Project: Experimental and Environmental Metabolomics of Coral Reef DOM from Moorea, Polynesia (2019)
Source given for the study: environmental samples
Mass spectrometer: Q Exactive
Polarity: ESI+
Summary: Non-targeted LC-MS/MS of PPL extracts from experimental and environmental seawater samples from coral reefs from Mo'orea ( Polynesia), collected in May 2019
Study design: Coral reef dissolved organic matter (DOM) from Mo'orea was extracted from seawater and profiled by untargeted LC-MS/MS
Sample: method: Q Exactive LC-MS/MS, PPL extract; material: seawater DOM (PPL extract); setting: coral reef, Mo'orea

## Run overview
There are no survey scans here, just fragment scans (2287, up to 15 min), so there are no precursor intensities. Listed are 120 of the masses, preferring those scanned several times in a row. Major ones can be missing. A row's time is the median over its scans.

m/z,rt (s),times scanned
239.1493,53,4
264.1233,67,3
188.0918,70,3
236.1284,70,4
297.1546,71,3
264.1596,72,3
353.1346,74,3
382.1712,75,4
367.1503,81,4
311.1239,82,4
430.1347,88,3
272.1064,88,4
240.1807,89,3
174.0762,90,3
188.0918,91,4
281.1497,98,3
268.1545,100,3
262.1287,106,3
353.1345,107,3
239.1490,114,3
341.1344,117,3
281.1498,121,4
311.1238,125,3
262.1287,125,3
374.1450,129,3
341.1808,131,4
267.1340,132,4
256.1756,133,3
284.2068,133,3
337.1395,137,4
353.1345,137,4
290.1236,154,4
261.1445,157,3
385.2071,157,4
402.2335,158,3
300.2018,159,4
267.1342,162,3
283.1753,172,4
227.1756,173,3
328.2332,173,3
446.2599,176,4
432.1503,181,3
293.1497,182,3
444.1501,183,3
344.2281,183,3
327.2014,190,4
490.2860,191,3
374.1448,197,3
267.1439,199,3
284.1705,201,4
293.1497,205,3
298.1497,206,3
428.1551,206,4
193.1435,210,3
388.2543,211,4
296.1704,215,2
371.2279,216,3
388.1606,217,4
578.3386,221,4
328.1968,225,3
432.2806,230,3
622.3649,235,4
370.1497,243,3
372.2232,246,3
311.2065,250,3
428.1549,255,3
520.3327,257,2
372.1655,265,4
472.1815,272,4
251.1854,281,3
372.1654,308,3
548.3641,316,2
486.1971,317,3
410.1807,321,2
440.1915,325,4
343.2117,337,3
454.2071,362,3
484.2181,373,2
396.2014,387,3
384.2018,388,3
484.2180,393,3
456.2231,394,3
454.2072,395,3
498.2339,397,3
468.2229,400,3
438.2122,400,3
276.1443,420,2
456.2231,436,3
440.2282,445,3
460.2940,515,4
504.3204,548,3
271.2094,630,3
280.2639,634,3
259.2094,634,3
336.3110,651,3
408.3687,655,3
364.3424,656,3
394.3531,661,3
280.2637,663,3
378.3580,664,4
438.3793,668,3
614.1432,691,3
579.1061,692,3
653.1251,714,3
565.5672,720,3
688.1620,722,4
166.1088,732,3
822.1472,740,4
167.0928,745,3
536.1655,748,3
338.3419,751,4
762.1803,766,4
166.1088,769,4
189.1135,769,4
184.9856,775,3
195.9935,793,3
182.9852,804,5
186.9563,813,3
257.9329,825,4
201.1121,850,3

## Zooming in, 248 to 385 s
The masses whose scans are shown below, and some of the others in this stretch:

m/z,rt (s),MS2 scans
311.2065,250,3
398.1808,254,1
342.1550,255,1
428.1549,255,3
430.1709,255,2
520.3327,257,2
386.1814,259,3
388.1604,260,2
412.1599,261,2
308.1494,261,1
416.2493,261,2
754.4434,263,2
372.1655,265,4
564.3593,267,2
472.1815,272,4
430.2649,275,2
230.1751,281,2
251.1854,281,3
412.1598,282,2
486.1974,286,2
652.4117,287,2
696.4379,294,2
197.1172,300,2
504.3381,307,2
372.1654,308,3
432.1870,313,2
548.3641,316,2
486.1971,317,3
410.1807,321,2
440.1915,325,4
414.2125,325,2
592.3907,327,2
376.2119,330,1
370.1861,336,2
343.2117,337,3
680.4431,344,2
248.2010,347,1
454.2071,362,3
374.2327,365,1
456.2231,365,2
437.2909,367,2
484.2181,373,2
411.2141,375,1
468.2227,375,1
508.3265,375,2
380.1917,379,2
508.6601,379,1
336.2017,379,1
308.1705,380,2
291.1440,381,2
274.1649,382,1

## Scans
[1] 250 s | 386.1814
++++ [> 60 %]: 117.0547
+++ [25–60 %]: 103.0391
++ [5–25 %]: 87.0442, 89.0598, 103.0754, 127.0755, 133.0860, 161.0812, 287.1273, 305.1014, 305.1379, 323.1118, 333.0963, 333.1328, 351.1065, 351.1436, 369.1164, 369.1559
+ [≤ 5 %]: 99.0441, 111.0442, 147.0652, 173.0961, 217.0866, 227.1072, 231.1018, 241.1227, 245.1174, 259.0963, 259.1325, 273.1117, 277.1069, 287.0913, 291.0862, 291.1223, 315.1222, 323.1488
C18H28NO8+; most likely C18H24O8 as [M+NH4]+. No structure assigned.
Annotated peaks: m/z 87.0442 C4H7O2+; m/z 89.0598 C4H9O2+; m/z 103.0391 C4H7O3+; m/z 103.0754 C5H11O2+; m/z 117.0547 C5H9O3+; m/z 127.0755 C7H11O2+; m/z 133.0860 C6H13O3+; m/z 161.0812 C7H13O4+; m/z 287.1273 C17H19O4+; m/z 305.1014 C16H17O6+; m/z 305.1379 C17H21O5+; m/z 315.1222 C18H19O5+; m/z 323.1118 C16H19O7+; m/z 333.1328 C18H21O6+ (loss of 2 H2O + NH3); m/z 351.1436 C18H23O7+ (loss of H2O + NH3); m/z 369.1559 C18H25O8+ (loss of NH3)

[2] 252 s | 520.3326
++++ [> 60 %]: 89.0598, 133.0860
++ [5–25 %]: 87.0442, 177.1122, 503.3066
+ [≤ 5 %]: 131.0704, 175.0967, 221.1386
C22H46O12, seen as [M+NH4]+. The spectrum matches undecaethylene glycol, OCCOCCOCCOCCOCCOCCOCCOCCOCCOCCOCCO (MSI level 2). Compound class: Organic oxygen compounds / Organooxygen compounds.
Annotated peaks: m/z 87.0442 C4H7O2+; m/z 89.0598 C4H9O2+ (*CCOCCO); m/z 131.0704 C6H11O3+; m/z 133.0860 C6H13O3+ (*CCOCCOCCO); m/z 175.0967 C8H15O4+; m/z 177.1122 C8H17O4+ (*CCOCCOCCOCCO); m/z 221.1386 C10H21O5+ (*CCOCCOCCOCCOCCO); m/z 503.3066 C22H47O12+ (loss of NH3)

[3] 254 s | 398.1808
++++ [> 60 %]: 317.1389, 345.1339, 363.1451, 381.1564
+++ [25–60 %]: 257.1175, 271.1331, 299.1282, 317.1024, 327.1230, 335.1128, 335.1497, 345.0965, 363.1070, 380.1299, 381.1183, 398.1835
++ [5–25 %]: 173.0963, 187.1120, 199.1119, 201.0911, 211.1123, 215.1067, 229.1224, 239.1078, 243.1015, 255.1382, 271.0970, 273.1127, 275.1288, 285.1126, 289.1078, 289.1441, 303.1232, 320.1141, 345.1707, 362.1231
C19H28NO8+; most likely C19H24O8 as [M+NH4]+. No structure assigned.
Annotated peaks: m/z 173.0963 C12H13O+; m/z 187.1120 C13H15O+; m/z 199.1119 C14H15O+; m/z 201.0911 C13H13O2+; m/z 211.1123 C15H15O+; m/z 215.1067 C14H15O2+; m/z 229.1224 C15H17O2+; m/z 239.1078 C16H15O2+; m/z 255.1382 C17H19O2+; m/z 257.1175 C16H17O3+; m/z 271.0970 C16H15O4+; m/z 271.1331 C17H19O3+; m/z 273.1127 C16H17O4+; m/z 275.1288 C16H19O4+; m/z 285.1126 C17H17O4+; m/z 289.1078 C16H17O5+; m/z 289.1441 C17H21O4+; m/z 299.1282 C18H19O4+; m/z 303.1232 C17H19O5+; m/z 317.1024 C17H17O6+; m/z 317.1389 C18H21O5+; m/z 320.1141 C16H18NO6+; m/z 327.1230 C19H19O5+; m/z 335.1128 C17H19O7+; m/z 335.1497 C18H23O6+ (loss of CH5NO2); m/z 345.1339 C19H21O6+ (loss of 2 H2O + NH3); m/z 363.1451 C19H23O7+ (loss of H2O + NH3); m/z 398.1835 C19H28NO8+ (precursor)

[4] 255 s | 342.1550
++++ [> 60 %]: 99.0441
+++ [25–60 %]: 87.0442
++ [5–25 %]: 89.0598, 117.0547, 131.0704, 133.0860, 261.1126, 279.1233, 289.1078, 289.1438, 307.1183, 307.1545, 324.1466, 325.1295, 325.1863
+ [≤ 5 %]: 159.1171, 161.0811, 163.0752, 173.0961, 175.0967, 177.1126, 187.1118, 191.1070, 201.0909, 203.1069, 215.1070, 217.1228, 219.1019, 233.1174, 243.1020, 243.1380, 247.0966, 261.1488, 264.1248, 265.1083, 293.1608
Composition C16H24NO7+; not identified further.
Annotated peaks: m/z 87.0442 C4H7O2+; m/z 89.0598 C4H9O2+; m/z 99.0441 C5H7O2+; m/z 117.0547 C5H9O3+; m/z 131.0704 C6H11O3+; m/z 133.0860 C6H13O3+; m/z 161.0811 C7H13O4+; m/z 215.1070 C14H15O2+; m/z 233.1174 C14H17O3+; m/z 243.1020 C15H15O3+; m/z 247.0966 C14H15O4+; m/z 261.1126 C15H17O4+; m/z 279.1233 C15H19O5+ (loss of CH5NO2); m/z 289.1078 C16H17O5+ (loss of 2 H2O + NH3); m/z 307.1183 C16H19O6+ (loss of H2O + NH3); m/z 325.1295 C16H21O7+ (loss of NH3)

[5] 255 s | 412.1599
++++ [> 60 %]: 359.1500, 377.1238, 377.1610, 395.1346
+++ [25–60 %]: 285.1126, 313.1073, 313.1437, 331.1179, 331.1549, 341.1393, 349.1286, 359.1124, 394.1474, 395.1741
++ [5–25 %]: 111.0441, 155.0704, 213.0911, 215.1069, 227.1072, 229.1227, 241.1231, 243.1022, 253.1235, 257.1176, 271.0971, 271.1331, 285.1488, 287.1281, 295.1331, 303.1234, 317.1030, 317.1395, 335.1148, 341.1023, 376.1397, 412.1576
C19H26NO9+; most likely C19H22O9 as [M+NH4]+. No structure assigned.
Annotated peaks: m/z 111.0441 C6H7O2+; m/z 155.0704 C8H11O3+; m/z 213.0911 C14H13O2+; m/z 215.1069 C14H15O2+; m/z 227.1072 C15H15O2+; m/z 229.1227 C15H17O2+; m/z 241.1231 C16H17O2+; m/z 243.1022 C15H15O3+; m/z 253.1235 C17H17O2+; m/z 257.1176 C16H17O3+; m/z 271.0971 C16H15O4+; m/z 271.1331 C17H19O3+; m/z 285.1126 C17H17O4+; m/z 285.1488 C18H21O3+; m/z 287.1281 C17H19O4+; m/z 303.1234 C17H19O5+; m/z 313.1073 C18H17O5+; m/z 317.1030 C17H17O6+; m/z 317.1395 C18H21O5+ (loss of CH5NO4); m/z 331.1179 C18H19O6+; m/z 341.1023 C19H17O6+; m/z 349.1286 C18H21O7+ (loss of CH5NO2); m/z 359.1124 C19H19O7+ (loss of 2 H2O + NH3); m/z 376.1397 C19H22NO7+ (loss of 2 H2O); m/z 377.1238 C19H21O8+ (loss of H2O + NH3); m/z 395.1346 C19H23O9+ (loss of NH3); m/z 412.1576 C19H26NO9+ (precursor)

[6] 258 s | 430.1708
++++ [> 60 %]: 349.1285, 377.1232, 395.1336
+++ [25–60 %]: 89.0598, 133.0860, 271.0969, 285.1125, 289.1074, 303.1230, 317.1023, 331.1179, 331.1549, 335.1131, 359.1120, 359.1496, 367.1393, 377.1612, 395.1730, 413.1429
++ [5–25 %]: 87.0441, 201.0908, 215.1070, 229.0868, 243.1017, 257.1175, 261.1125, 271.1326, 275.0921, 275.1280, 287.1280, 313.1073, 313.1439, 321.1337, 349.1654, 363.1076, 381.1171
C19H28NO10+; most likely C19H24O10 as [M+NH4]+. No structure assigned.
Annotated peaks: m/z 87.0441 C4H7O2+; m/z 89.0598 C4H9O2+; m/z 133.0860 C6H13O3+; m/z 201.0908 C13H13O2+; m/z 215.1070 C14H15O2+; m/z 229.0868 C14H13O3+; m/z 257.1175 C16H17O3+; m/z 261.1125 C15H17O4+; m/z 271.0969 C16H15O4+; m/z 271.1326 C17H19O3+; m/z 275.1280 C16H19O4+; m/z 285.1125 C17H17O4+; m/z 287.1280 C17H19O4+; m/z 289.1074 C16H17O5+; m/z 303.1230 C17H19O5+; m/z 313.1073 C18H17O5+; m/z 317.1023 C17H17O6+; m/z 321.1337 C17H21O6+; m/z 331.1179 C18H19O6+; m/z 335.1131 C17H19O7+; m/z 349.1285 C18H21O7+; m/z 359.1120 C19H19O7+; m/z 363.1076 C18H19O8+; m/z 367.1393 C18H23O8+ (loss of CH5NO2); m/z 377.1232 C19H21O8+ (loss of 2 H2O + NH3); m/z 381.1171 C18H21O9+; m/z 395.1336 C19H23O9+ (loss of H2O + NH3)

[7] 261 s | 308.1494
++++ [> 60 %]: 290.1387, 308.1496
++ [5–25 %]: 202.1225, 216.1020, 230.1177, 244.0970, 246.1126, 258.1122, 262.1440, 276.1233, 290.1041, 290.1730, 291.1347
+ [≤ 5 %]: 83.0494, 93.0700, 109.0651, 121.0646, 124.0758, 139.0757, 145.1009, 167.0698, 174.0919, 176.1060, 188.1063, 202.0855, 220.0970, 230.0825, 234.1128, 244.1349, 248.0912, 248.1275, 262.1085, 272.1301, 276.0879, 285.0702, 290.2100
C16H22NO5+; most likely C16H21NO5 as [M+H]+. No structure assigned.
Annotated peaks: m/z 188.1063 C12H14NO+; m/z 202.1225 C13H16NO+; m/z 216.1020 C13H14NO2+ (loss of C3H8O3); m/z 230.1177 C14H16NO2+ (loss of C2H6O3); m/z 244.0970 C14H14NO3+; m/z 246.1126 C14H16NO3+ (loss of C2H6O2); m/z 248.1275 C14H18NO3+ (loss of C2H4O2); m/z 258.1122 C15H16NO3+; m/z 262.1085 C14H16NO4+ (loss of C2H6O); m/z 262.1440 C15H20NO3+ (loss of CH2O2); m/z 276.1233 C15H18NO4+ (loss of CH4O); m/z 290.1387 C16H20NO4+ (loss of H2O); m/z 308.1496 C16H22NO5+ (precursor)

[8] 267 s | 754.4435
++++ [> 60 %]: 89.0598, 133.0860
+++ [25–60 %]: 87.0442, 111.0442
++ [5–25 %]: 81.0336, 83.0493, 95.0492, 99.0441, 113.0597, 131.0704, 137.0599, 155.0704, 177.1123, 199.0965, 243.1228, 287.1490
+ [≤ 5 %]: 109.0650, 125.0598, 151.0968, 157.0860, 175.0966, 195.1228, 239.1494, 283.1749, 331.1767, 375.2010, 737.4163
By mass alone: 155.0704 C8H11O3+, 133.0860 C6H13O3+, 131.0704 C6H11O3+, 113.0597 C6H9O2+, 111.0442 C6H7O2+, 99.0441 C5H7O2+, 95.0492 C6H7O+, 89.0598 C4H9O2+, 87.0442 C4H7O2+, 83.0493 C5H7O+, 81.0336 C5H5O+. Ranked ion formulas (unconfirmed): C32H68NO18+ 0.40.

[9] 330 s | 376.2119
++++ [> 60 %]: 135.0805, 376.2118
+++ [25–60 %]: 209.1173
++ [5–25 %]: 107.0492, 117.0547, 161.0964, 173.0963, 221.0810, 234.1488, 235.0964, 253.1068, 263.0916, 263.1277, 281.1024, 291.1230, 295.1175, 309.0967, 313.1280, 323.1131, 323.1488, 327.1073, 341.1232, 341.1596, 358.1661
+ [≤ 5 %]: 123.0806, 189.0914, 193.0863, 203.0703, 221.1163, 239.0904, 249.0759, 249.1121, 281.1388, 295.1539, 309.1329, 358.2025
[M+NH4]+ of C21H26O5; probably Bisphenol A (2,3-dihydroxypropyl) glycidyl ether, CC(C)(c1ccc(OCC(O)CO)cc1)c1ccc(OCC2CO2)cc1 or a near isomer. Likely class: Benzene and substituted derivatives.
Annotated peaks: m/z 107.0492 C7H7O+; m/z 117.0547 C5H9O3+; m/z 123.0806 C8H11O+; m/z 135.0805 C9H11O+; m/z 161.0964 C11H13O+; m/z 173.0963 C12H13O+; m/z 189.0914 C12H13O2+; m/z 193.0863 C11H13O3+; m/z 203.0703 C12H11O3+; m/z 209.1173 C12H17O3+; m/z 221.0810 C12H13O4+; m/z 234.1488 C14H20NO2+; m/z 235.0964 C13H15O4+; m/z 249.0759 C13H13O5+; m/z 249.1121 C14H17O4+; m/z 253.1068 C13H17O5+; m/z 263.0916 C14H15O5+; m/z 263.1277 C15H19O4+; m/z 281.1388 C15H21O5+ (loss of C6H9N); m/z 291.1230 C16H19O5+ (loss of C5H11N); m/z 295.1539 C16H23O5+ (loss of C5H7N); m/z 358.2025 C21H28NO4+ (loss of H2O); m/z 376.2118 C21H30NO5+ (precursor)
Chance of each structure: 0.22 Bisphenol A (2,3-dihydroxypropyl) glycidyl ether, CC(C)(c1ccc(OCC(O)CO)cc1)c1ccc(OCC2CO2)cc1 as [M+NH4]+; 0.09 CC(C)(c1ccc(OCC(O)CN)cc1)c1ccc(OCC(O)CO)cc1 as [M+H]+; 0.69 something else

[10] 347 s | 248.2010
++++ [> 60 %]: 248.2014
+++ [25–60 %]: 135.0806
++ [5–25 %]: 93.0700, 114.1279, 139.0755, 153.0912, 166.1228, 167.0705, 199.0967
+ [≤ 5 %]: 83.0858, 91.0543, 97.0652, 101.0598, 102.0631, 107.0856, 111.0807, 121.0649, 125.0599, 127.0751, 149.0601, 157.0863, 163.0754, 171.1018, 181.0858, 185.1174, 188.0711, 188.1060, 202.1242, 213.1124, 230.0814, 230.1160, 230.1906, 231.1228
Tentative composition C16H26NO+. Another ion of the same compound would help confirm this.
Annotated peaks: m/z 83.0858 C6H11+; m/z 93.0700 C7H9+; m/z 107.0856 C8H11+; m/z 114.1279 C7H16N+; m/z 121.0649 C8H9O+; m/z 135.0806 C9H11O+; m/z 166.1228 C10H16NO+ (loss of C6H10); m/z 230.1906 C16H24N+ (loss of H2O); m/z 248.2014 C16H26NO+ (precursor)

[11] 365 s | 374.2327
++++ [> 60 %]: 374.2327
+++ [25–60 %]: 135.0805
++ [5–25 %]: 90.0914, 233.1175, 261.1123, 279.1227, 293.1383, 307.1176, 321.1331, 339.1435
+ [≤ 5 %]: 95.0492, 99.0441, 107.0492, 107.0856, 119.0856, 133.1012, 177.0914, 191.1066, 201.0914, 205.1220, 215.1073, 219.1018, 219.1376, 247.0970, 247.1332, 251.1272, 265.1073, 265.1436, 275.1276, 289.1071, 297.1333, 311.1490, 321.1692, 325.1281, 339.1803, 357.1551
Tentative composition C22H32NO4+.
Annotated peaks: m/z 90.0914 C4H12NO+; m/z 95.0492 C6H7O+; m/z 99.0441 C5H7O2+; m/z 107.0492 C7H7O+; m/z 107.0856 C8H11+; m/z 119.0856 C9H11+; m/z 133.1012 C10H13+; m/z 135.0805 C9H11O+; m/z 177.0914 C11H13O2+; m/z 191.1066 C12H15O2+; m/z 201.0914 C13H13O2+; m/z 205.1220 C13H17O2+; m/z 215.1073 C14H15O2+; m/z 219.1018 C13H15O3+; m/z 219.1376 C14H19O2+; m/z 233.1175 C14H17O3+; m/z 247.0970 C14H15O4+; m/z 247.1332 C15H19O3+; m/z 251.1272 C14H19O4+; m/z 261.1123 C15H17O4+; m/z 265.1436 C15H21O4+; m/z 275.1276 C16H19O4+ (loss of C6H13N); m/z 374.2327 C22H32NO4+ (precursor)

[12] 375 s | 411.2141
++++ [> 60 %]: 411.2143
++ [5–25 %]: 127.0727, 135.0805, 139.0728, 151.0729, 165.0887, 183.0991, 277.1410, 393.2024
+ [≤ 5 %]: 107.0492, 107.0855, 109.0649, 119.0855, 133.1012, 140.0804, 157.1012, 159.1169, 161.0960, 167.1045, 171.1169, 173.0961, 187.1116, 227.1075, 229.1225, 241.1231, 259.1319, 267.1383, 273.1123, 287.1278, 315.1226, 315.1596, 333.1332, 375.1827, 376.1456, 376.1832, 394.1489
C21H27N6O3+; most likely C21H26N6O3 as [M+H]+. No structure assigned. Likely class: Benzene and substituted derivatives.
Annotated peaks: m/z 107.0492 C7H7O+; m/z 107.0855 C8H11+; m/z 109.0649 C7H9O+; m/z 119.0855 C9H11+; m/z 133.1012 C10H13+; m/z 135.0805 C9H11O+; m/z 157.1012 C12H13+; m/z 159.1169 C12H15+; m/z 161.0960 C11H13O+; m/z 165.0887 C6H9N6+; m/z 167.1045 C6H11N6+; m/z 171.1169 C13H15+; m/z 173.0961 C12H13O+; m/z 183.0991 C6H11N6O+; m/z 187.1116 C13H15O+; m/z 227.1075 C15H15O2+; m/z 229.1225 C15H17O2+; m/z 241.1231 C16H17O2+; m/z 259.1319 C14H17N3O2+•; m/z 277.1410 C12H17N6O2+; m/z 315.1596 C20H19N4+; m/z 393.2024 C21H25N6O2+ (loss of H2O); m/z 411.2143 C21H27N6O3+ (precursor)
Chance of each structure for C21H26N6O3 [M+H]+: 0.21 CC(C)(c1ccc(O)cc1)c1ccc(OCC(O)CNc2nc(N)nc(N)n2)cc1 (in silico); 0.79 something else

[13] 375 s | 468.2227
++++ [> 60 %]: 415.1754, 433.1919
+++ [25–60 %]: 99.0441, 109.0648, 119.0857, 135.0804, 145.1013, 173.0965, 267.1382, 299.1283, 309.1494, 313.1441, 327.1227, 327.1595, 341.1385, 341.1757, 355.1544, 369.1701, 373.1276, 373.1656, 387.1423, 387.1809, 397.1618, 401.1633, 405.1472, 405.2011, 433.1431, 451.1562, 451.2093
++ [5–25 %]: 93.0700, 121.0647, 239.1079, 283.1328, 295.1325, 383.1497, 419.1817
Composition C23H34NO9+; not identified further.
Annotated peaks: m/z 93.0700 C7H9+; m/z 99.0441 C5H7O2+; m/z 109.0648 C7H9O+; m/z 119.0857 C9H11+; m/z 121.0647 C8H9O+; m/z 135.0804 C9H11O+; m/z 145.1013 C11H13+; m/z 173.0965 C12H13O+; m/z 309.1494 C20H21O3+; m/z 327.1595 C20H23O4+; m/z 341.1385 C20H21O5+; m/z 341.1757 C21H25O4+; m/z 355.1544 C21H23O5+; m/z 369.1701 C22H25O5+; m/z 373.1276 C20H21O7+; m/z 373.1656 C21H25O6+; m/z 383.1497 C22H23O6+; m/z 387.1809 C22H27O6+; m/z 405.2011 C18H31NO9+•; m/z 415.1754 C23H27O7+ (loss of 2 H2O + NH3)

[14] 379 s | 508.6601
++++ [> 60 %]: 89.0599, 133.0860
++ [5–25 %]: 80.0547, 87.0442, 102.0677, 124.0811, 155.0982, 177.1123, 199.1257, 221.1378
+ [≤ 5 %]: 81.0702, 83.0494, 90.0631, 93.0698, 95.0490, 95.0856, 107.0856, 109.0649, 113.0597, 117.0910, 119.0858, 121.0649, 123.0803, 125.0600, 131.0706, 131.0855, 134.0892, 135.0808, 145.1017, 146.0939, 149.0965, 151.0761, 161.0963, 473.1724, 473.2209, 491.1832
By mass alone: 133.0860 C6H13O3+, 89.0599 C4H9O2+, 87.0442 C4H7O2+.

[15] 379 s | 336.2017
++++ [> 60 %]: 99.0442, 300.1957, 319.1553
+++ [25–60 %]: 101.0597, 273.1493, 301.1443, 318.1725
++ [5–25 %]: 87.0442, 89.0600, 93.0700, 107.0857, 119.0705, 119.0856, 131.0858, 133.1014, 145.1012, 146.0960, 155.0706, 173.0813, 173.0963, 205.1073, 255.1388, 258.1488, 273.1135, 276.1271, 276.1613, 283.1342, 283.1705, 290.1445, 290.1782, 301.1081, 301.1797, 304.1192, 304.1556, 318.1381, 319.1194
Tentative composition C15H30NO7+. This scan alone may not settle the call.

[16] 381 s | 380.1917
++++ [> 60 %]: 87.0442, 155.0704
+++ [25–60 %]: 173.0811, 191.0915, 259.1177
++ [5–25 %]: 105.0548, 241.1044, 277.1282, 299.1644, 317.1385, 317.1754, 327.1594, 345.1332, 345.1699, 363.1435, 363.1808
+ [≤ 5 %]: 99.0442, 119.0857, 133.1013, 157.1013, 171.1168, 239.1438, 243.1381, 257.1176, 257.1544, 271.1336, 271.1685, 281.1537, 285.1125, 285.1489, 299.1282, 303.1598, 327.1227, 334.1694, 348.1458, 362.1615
Tentatively CC(O)CC(=O)OC(C)CC(=O)OC(C)CC(=O)OC(C)CC(=O)O (C16H26O9, [M+NH4]+). Likely class: Carboxylic acids and derivatives.
Annotated peaks: m/z 87.0442 C4H7O2+; m/z 105.0548 C4H9O3+; m/z 155.0704 C8H11O3+; m/z 173.0811 C8H13O4+; m/z 191.0915 C8H15O5+; m/z 259.1177 C12H19O6+; m/z 277.1282 C12H21O7+
Chance of each structure for C16H26O9 [M+NH4]+: 0.69 CC(O)CC(=O)OC(C)CC(=O)OC(C)CC(=O)OC(C)CC(=O)O; 0.31 something else

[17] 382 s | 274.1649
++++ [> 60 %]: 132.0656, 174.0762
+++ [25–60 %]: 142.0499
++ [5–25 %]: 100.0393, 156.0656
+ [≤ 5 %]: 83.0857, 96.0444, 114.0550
Tentative composition C13H24NO5+. Likely class: Carboxylic acids and derivatives.
Annotated peaks: m/z 100.0393 C4H6NO2+; m/z 132.0656 C5H10NO3+; m/z 142.0499 C6H8NO3+; m/z 156.0656 C7H10NO3+; m/z 174.0762 C7H12NO4+

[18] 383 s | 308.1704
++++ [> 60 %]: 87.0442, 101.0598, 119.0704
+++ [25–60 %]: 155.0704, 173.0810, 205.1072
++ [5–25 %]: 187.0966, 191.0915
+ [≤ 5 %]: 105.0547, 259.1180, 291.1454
Tentatively COC(=O)CC(C)OC(=O)CC(C)OC(=O)CC(C)O (C13H22O7, [M+NH4]+). Likely class: Carboxylic acids and derivatives.
Annotated peaks: m/z 87.0442 C4H7O2+; m/z 101.0598 C5H9O2+; m/z 105.0547 C4H9O3+; m/z 119.0704 C5H11O3+; m/z 155.0704 C8H11O3+; m/z 173.0810 C8H13O4+; m/z 187.0966 C9H15O4+; m/z 191.0915 C8H15O5+; m/z 205.1072 C9H17O5+; m/z 259.1180 C12H19O6+
Chance of each structure for C13H22O7 [M+NH4]+: 0.51 COC(=O)CC(C)OC(=O)CC(C)OC(=O)CC(C)O; 0.49 something else

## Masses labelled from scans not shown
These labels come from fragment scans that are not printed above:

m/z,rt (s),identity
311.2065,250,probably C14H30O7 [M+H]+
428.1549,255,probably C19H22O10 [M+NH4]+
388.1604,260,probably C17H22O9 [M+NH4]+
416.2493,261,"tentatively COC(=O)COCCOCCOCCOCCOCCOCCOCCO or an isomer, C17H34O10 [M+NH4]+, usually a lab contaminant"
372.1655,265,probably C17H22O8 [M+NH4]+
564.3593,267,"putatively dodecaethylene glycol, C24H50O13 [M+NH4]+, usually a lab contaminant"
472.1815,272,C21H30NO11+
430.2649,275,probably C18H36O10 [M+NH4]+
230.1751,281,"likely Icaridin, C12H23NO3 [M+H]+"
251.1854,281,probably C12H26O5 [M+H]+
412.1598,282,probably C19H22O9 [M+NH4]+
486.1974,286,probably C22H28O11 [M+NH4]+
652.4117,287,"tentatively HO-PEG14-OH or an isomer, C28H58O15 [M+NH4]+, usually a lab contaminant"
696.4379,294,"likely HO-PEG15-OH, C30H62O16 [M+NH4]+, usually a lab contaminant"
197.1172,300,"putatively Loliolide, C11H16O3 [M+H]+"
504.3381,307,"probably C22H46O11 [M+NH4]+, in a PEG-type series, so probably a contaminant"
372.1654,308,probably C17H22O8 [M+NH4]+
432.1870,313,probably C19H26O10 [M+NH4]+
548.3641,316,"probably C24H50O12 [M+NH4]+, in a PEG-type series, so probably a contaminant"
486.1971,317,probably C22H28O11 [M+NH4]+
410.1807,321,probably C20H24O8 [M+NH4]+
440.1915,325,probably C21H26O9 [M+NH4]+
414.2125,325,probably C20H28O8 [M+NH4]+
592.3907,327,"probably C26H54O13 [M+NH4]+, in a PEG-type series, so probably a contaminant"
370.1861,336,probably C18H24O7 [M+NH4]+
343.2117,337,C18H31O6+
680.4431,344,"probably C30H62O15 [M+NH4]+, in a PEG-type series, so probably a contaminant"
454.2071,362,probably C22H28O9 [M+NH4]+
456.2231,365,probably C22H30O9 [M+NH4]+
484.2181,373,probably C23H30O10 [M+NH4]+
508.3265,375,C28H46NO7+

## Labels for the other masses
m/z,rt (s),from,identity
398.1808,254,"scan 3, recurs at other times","probably C19H24O8 [M+NH4]+ (perhaps background, or a peak's tail)"
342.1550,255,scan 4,C16H24NO7+
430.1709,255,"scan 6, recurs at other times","probably C19H24O10 [M+NH4]+ (perhaps background, or a peak's tail)"
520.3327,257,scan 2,"putatively undecaethylene glycol, C22H46O12 [M+NH4]+, usually a lab contaminant"
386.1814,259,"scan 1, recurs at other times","probably C18H24O8 [M+NH4]+ (perhaps background, or a peak's tail)"
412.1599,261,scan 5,probably C19H22O9 [M+NH4]+
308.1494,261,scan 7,probably C16H21NO5 [M+H]+
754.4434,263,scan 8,not assigned
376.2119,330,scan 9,"likely Bisphenol A (2,3-dihydroxypropyl) glycidyl ether or an isomer, C21H26O5 [M+NH4]+, usually a lab contaminant"
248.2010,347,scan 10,tentatively C16H26NO+
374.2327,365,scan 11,tentatively C22H32NO4+
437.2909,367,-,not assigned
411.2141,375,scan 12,probably C21H26N6O3 [M+H]+
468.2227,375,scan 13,C23H34NO9+
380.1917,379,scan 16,"tentatively CC(O)CC(=O)OC(C)CC(=O)OC(C)CC(=O)OC(C)CC(=O)O, C16H26O9 [M+NH4]+"
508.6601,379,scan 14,not assigned
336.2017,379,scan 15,tentatively C15H30NO7+
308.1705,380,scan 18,"tentatively COC(=O)CC(C)OC(=O)CC(C)OC(=O)CC(C)O, C13H22O7 [M+NH4]+"
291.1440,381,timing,probably [M+H]+ of the molecule that gives 308.1705 (tentatively COC(=O)CC(C)OC(=O)CC(C)OC(=O)CC(C)O)
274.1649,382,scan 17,tentatively C13H24NO5+

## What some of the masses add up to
- At 380 s, 2 masses probably come from one molecule, tentatively COC(=O)CC(C)OC(=O)CC(C)OC(=O)CC(C)O (C13H22O7): 308.1705 [M+NH4]+ and 291.1440 [M+H]+.